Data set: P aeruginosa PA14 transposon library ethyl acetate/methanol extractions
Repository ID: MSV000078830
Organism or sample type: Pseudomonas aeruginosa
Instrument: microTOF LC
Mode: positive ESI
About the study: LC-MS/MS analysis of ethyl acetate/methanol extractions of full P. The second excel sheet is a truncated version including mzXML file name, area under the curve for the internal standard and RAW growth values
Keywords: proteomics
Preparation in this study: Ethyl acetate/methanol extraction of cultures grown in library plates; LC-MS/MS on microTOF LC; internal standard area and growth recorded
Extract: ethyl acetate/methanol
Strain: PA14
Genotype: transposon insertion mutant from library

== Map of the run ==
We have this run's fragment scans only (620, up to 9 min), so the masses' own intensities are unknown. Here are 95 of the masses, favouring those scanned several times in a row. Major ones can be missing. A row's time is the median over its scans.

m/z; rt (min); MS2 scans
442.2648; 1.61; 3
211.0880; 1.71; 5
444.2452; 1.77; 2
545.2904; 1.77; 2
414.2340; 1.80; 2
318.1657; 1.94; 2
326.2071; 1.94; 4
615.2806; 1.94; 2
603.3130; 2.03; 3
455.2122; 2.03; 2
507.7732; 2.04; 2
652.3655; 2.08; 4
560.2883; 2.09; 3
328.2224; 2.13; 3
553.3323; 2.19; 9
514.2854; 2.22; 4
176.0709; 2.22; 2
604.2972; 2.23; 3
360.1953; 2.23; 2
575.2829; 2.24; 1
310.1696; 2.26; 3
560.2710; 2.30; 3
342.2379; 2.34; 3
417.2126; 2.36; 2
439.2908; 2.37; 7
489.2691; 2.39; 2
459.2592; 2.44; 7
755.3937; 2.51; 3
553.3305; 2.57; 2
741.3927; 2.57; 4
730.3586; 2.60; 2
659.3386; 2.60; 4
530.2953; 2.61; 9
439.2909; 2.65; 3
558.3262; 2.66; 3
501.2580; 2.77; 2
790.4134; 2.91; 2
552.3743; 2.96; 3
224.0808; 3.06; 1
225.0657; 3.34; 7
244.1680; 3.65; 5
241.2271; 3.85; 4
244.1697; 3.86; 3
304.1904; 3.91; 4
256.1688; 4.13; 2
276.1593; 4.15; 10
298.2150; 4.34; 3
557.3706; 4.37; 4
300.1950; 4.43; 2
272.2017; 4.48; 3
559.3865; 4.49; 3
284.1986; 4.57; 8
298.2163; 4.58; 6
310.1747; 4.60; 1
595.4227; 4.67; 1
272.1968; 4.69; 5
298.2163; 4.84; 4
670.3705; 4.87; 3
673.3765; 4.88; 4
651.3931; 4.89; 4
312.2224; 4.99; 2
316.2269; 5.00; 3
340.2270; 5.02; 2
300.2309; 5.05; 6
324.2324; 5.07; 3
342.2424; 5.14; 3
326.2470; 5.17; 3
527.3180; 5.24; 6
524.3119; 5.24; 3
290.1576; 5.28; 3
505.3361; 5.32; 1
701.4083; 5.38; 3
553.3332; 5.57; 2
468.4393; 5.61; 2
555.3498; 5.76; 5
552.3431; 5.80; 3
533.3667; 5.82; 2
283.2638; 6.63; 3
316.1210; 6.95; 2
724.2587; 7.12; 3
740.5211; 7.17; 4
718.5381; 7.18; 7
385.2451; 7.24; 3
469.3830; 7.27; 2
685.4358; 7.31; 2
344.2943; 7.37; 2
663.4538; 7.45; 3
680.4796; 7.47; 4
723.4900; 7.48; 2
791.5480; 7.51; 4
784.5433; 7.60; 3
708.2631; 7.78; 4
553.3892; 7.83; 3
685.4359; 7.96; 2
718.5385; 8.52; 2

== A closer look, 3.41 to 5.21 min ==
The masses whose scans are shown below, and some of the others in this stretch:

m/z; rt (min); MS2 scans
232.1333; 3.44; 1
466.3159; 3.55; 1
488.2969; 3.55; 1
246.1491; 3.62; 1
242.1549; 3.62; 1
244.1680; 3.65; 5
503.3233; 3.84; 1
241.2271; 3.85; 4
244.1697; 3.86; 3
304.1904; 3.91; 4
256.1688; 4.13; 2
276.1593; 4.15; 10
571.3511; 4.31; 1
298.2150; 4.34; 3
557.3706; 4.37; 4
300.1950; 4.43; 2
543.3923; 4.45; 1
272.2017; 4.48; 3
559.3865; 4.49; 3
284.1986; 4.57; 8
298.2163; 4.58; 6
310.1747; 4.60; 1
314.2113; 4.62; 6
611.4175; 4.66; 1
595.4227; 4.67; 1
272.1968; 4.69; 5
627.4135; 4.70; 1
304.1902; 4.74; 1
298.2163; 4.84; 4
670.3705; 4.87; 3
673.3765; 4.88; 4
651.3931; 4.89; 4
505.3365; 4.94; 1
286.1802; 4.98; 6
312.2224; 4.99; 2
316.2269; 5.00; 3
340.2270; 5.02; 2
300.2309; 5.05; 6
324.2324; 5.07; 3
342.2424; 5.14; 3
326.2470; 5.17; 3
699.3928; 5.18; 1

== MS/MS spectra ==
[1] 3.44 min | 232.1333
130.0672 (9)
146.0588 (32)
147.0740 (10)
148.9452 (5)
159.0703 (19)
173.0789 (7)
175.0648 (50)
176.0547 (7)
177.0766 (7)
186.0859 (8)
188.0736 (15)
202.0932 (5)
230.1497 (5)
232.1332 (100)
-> Ion formula probably C14H18NO2+. A better scan would help confirm this.

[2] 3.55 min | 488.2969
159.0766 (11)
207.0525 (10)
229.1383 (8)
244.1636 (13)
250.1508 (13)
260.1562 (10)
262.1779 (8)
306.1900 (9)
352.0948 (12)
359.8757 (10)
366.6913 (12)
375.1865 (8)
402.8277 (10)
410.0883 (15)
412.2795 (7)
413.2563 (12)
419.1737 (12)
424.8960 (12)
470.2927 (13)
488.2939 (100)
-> Ion formula probably C26H43NNaO6+. A better scan would help confirm this.

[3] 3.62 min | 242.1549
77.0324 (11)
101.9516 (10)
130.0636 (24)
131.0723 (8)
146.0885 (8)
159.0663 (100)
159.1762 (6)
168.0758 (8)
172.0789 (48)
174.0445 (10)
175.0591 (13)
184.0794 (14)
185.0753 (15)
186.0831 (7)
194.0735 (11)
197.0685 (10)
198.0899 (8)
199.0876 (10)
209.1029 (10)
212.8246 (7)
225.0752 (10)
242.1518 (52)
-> Ion formula probably C16H20NO+.

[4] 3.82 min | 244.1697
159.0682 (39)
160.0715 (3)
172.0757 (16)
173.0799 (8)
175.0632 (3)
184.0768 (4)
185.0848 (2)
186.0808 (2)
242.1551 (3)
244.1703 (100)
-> Likely HHQ, CCCCCCCc1cc(=O)c2ccccc2[nH]1 (C16H21NO, [M+H]+). Likely class: Quinolines and derivatives.
Chance of each structure for C16H21NO [M+H]+:
0.86 HHQ, CCCCCCCc1cc(=O)c2ccccc2[nH]1
0.14 not listed
Peak assignments:
m/z 172.0757 C11H10NO+ (*CCc1cc(=O)c2ccccc2[nH]1)
m/z 244.1703 C16H22NO+ precursor

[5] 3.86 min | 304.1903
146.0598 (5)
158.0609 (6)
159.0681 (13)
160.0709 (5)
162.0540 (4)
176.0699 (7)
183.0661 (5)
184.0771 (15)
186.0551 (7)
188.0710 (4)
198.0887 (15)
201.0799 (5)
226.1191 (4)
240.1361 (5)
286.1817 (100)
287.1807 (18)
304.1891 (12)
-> Ion formula probably C18H26NO3+.
Peak assignments:
m/z 146.0598 C9H8NO+
m/z 158.0609 C10H8NO+
m/z 162.0540 C9H8NO2+
m/z 176.0699 C10H10NO2+
m/z 188.0710 C11H10NO2+
m/z 240.1361 C16H18NO+
m/z 286.1817 C18H24NO2+
m/z 304.1891 C18H26NO3+ precursor

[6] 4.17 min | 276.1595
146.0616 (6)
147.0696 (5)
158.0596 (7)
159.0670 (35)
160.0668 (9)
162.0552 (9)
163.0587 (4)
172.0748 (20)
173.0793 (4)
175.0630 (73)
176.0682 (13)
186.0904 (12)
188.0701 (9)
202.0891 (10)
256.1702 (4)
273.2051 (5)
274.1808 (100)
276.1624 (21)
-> Ion formula probably C16H22NO3+. A better scan would help confirm this.
Chance of each structure:
0.08 2-heptyl-1,3-dihydroxyquinolin-4-one, CCCCCCCc1c(O)c(=O)c2ccccc2n1O as [M+H]+
0.06 1-hydroxy-2-(7-hydroxyheptyl)quinolin-1-ium-4-ol, OCCCCCCCc1cc(O)c2ccccc2[n+]1O as [M+H]+
0.06 3-hydroxy-2-(7-hydroxyheptyl)-1H-quinolin-4-one, OCCCCCCCc1nc2ccccc2c(O)c1O as [M+H]+ (in silico)
0.80 not listed
Peak assignments:
m/z 146.0616 C9H8NO+
m/z 158.0596 C10H8NO+
m/z 162.0552 C9H8NO2+
m/z 172.0748 C11H10NO+
m/z 186.0904 C12H12NO+
m/z 188.0701 C11H10NO2+
m/z 276.1624 C16H22NO3+ precursor

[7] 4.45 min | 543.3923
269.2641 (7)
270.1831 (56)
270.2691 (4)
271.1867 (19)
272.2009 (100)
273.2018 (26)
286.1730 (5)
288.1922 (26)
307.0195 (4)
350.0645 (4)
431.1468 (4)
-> Ion formula probably C36H51N2O2+.
Peak assignments:
m/z 270.1831 C18H24NO+
m/z 272.2009 C18H26NO+

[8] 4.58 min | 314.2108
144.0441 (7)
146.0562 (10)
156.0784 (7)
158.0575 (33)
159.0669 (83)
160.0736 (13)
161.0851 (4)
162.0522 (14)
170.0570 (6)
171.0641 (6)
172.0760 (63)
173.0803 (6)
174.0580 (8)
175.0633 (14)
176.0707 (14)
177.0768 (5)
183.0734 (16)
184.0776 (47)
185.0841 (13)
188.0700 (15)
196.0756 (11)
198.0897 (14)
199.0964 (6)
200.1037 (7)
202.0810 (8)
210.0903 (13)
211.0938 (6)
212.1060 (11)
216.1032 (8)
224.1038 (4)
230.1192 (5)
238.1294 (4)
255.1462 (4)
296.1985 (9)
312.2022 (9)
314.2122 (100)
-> Likely formula C20H27NO2 ([M+H]+, ion C20H28NO2+). Likely class: Quinolines and derivatives.
Peak assignments:
m/z 144.0441 C9H6NO+
m/z 172.0760 C11H10NO+
m/z 176.0707 C10H10NO2+
m/z 184.0776 C12H10NO+
m/z 188.0700 C11H10NO2+
m/z 198.0897 C13H12NO+
m/z 212.1060 C14H14NO+
m/z 216.1032 C13H14NO2+
m/z 230.1192 C14H16NO2+
m/z 296.1985 C20H26NO+
m/z 314.2122 C20H28NO2+ precursor

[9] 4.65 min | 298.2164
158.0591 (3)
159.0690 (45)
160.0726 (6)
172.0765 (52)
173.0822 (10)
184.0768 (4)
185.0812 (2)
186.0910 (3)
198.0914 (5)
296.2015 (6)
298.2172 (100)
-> [M+H]+ of C20H27NO; a weak lead is CCCCCCCCC=CCc1cc(=O)c2ccccc2[nH]1 or something close to it. Likely class: Quinolines and derivatives.
Peak assignments:
m/z 158.0591 C10H8NO+
m/z 172.0765 C11H10NO+
m/z 184.0768 C12H10NO+
m/z 186.0910 C12H12NO+
m/z 198.0914 C13H12NO+
m/z 298.2172 C20H28NO+ precursor

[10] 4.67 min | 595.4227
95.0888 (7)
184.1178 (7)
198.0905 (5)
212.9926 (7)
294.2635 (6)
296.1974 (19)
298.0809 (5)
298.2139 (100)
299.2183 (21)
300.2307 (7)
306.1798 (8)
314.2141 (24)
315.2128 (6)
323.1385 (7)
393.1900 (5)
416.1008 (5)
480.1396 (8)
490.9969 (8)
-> Comes out with scan 9, and the two masses fit one molecule, C20H27NO, as [M+H]+ there and [2M+H]+ here. That would make the ion C40H55N2O2+.
Peak assignments:
m/z 198.0905 C13H12NO+
m/z 296.1974 C20H26NO+
m/z 298.2139 C20H28NO+
m/z 300.2307 C20H30NO+
m/z 314.2141 C20H28NO2+
m/z 315.2128 C24H27+

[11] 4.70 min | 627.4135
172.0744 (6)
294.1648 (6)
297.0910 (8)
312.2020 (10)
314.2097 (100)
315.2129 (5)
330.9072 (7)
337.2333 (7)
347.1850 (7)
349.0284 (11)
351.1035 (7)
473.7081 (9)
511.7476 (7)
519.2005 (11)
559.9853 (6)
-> Ion formula probably C40H55N2O4+. Another ion of the same compound would help confirm this.
Peak assignments:
m/z 172.0744 C11H10NO+
m/z 297.0910 C21H13O2+
m/z 314.2097 C20H28NO2+
m/z 337.2333 C20H33O4+

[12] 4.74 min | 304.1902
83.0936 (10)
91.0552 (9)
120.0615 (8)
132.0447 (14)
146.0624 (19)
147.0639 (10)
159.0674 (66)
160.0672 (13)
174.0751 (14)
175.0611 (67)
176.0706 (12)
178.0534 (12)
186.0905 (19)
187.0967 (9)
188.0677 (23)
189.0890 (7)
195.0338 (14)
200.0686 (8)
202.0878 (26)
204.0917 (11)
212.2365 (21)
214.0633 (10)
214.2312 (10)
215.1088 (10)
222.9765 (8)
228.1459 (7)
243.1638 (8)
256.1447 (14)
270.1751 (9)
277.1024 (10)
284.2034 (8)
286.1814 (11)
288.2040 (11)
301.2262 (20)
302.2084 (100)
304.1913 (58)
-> Ion formula probably C18H26NO3+.

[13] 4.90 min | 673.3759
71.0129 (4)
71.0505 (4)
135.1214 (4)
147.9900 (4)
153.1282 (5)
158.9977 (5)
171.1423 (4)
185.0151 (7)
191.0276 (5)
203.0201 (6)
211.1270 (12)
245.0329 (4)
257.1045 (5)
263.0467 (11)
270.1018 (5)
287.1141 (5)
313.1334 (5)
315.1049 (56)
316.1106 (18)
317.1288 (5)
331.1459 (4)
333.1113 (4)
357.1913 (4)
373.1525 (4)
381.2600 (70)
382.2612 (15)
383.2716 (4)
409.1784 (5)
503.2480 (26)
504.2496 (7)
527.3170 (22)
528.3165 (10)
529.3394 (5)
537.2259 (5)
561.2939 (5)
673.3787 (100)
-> [M+Na]+ of C32H58O13; a weak lead is Rha-Rha-C10-C10, CCCCCCCC(CC(=O)O)OC(=O)CC(CCCCCCC)OC1OC(C)C(O)C(O)C1OC1OC(C)C(O)C(O)C1O or something close to it.
Peak assignments:
m/z 71.0129 C3H3O2+
m/z 71.0505 C4H7O+
m/z 153.1282 C10H17O+
m/z 203.0201 C7H7O7+
m/z 257.1045 C12H17O6+
m/z 287.1141 C13H19O7+
m/z 373.1525 C17H25O9+
m/z 409.1784 C19H30NaO8+
m/z 527.3170 C26H48NaO9+
m/z 673.3787 C32H58NaO13+ precursor

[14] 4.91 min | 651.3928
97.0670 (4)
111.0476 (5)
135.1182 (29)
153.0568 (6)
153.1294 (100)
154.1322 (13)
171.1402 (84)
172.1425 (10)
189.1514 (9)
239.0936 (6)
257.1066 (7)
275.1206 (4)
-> Appears at about the same time as scan 13, and together they fit one molecule, C32H58O13, as [M+Na]+ there and [M+H]+ here. So this ion is probably C32H59O13+.

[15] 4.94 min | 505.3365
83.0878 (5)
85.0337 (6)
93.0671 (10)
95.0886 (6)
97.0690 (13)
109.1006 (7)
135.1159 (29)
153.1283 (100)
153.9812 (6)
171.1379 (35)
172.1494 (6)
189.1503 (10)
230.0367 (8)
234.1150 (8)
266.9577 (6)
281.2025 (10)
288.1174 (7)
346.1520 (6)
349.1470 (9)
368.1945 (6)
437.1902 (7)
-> Likely Rha-C10-C10, CCCCCCCC(CC(=O)O)OC(=O)CC(CCCCCCC)OC1OC(C)C(O)C(O)C1O or a close isomer (C26H48O9, [M+H]+). Likely class: Fatty Acyls.
Peak assignments:
m/z 109.1006 C8H13+
m/z 135.1159 C10H15+
m/z 153.1283 C10H17O+
m/z 171.1379 C10H19O2+
m/z 189.1503 C10H21O3+
m/z 349.1470 C15H25O9+

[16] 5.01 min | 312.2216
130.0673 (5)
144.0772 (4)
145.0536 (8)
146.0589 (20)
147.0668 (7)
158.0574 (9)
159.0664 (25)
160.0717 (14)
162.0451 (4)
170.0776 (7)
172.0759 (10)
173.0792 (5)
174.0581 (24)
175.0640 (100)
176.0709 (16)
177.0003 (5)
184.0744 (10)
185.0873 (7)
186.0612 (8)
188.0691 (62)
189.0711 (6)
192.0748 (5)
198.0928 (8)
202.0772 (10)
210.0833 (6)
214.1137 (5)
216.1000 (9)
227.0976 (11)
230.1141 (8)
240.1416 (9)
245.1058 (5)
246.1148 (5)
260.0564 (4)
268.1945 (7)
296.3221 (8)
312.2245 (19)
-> Probably not a sample metabolite as such: calcium adduct ion, CaC16H34NO2+.

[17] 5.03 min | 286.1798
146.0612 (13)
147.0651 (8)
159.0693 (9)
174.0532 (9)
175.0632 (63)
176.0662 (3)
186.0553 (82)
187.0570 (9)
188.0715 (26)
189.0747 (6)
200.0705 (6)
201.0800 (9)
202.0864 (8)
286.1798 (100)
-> Probably not a sample metabolite as such: calcium adduct ion, CaC15H29NNa+.

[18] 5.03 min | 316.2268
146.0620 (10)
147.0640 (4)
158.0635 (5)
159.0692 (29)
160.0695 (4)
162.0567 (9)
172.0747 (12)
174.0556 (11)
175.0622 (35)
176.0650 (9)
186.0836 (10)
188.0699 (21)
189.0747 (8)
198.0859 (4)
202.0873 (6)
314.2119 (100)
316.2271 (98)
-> Likely formula C20H29NO2 ([M+H]+, ion C20H30NO2+).

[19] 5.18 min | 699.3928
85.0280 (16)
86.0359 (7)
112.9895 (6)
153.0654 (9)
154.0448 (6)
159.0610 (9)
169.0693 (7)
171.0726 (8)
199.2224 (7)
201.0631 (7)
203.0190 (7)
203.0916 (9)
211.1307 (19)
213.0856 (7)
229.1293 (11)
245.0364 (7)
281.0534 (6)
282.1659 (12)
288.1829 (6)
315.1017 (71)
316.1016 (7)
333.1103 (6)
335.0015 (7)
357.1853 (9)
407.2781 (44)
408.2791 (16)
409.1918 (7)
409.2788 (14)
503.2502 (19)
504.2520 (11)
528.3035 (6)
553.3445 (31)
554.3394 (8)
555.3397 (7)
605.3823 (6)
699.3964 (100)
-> Likely formula C34H60O13 ([M+Na]+, ion C34H60NaO13+). A better scan would help confirm this.
Peak assignments:
m/z 85.0280 C4H5O2+
m/z 159.0610 C5H12NaO4+
m/z 169.0693 C5H13O6+
m/z 203.0190 C7H7O7+
m/z 203.0916 C9H15O5+
m/z 281.0534 C9H13O10+
m/z 409.2788 C20H41O8+
m/z 555.3397 C26H51O12+
m/z 699.3964 C34H60NaO13+ precursor

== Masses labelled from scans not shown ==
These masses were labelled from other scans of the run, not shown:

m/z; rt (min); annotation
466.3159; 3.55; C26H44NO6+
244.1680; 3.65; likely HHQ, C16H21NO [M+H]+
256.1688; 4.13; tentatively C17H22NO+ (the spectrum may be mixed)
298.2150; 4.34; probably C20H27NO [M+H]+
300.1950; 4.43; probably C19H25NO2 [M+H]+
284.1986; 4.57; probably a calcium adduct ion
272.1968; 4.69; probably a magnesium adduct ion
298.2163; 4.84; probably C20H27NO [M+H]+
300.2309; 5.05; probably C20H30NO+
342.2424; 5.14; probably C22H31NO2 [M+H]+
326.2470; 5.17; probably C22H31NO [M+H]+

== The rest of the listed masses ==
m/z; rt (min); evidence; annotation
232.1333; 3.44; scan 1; tentatively C14H18NO2+
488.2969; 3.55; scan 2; tentatively C26H43NNaO6+
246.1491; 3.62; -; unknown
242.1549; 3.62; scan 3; tentatively C16H20NO+
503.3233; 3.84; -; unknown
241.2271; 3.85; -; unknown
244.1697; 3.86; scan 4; likely HHQ, C16H21NO [M+H]+
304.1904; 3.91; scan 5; tentatively C18H26NO3+
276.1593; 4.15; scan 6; tentatively C16H22NO3+
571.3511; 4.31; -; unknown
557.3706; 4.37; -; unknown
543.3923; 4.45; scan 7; tentatively C36H51N2O2+
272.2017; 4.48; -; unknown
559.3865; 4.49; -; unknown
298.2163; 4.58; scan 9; tentatively CCCCCCCCC=CCc1cc(=O)c2ccccc2[nH]1 or an isomer, C20H27NO [M+H]+
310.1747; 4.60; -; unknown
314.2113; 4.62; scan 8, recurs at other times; probably C20H27NO2 [M+H]+ (perhaps background, or a peak's tail)
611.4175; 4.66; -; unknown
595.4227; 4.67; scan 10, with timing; probably [2M+H]+ of the molecule that gives 298.2163 (tentatively CCCCCCCCC=CCc1cc(=O)c2ccccc2[nH]1 or an isomer)
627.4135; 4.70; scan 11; tentatively C40H55N2O4+
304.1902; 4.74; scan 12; tentatively C18H26NO3+
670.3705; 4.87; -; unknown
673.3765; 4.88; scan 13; tentatively Rha-Rha-C10-C10 or an isomer, C32H58O13 [M+Na]+
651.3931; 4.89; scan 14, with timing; probably [M+H]+ of the molecule that gives 673.3765 (tentatively Rha-Rha-C10-C10 or an isomer)
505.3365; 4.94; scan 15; likely Rha-C10-C10 or an isomer, C26H48O9 [M+H]+
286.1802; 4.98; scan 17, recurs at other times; probably a calcium adduct ion (perhaps background, or a peak's tail)
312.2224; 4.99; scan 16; probably a calcium adduct ion
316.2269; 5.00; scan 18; probably C20H29NO2 [M+H]+
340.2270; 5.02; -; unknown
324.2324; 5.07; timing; probably [M+H-H2O]+ of the molecule that gives 342.2424 (C22H31NO2)
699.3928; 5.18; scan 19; probably C34H60O13 [M+Na]+

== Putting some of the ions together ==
- At 4.58 min, 2 masses probably come from one molecule, tentatively CCCCCCCCC=CCc1cc(=O)c2ccccc2[nH]1 or an isomer (C20H27NO): 298.2163 [M+H]+ and 595.4227 [2M+H]+.
- At 4.88 min, 2 masses probably come from one molecule, tentatively Rha-Rha-C10-C10 or an isomer (C32H58O13): 673.3765 [M+Na]+ and 651.3931 [M+H]+.
- At 5.14 min, 2 masses probably come from one molecule, C22H31NO2: 342.2424 [M+H]+ and 324.2324 [M+H-H2O]+.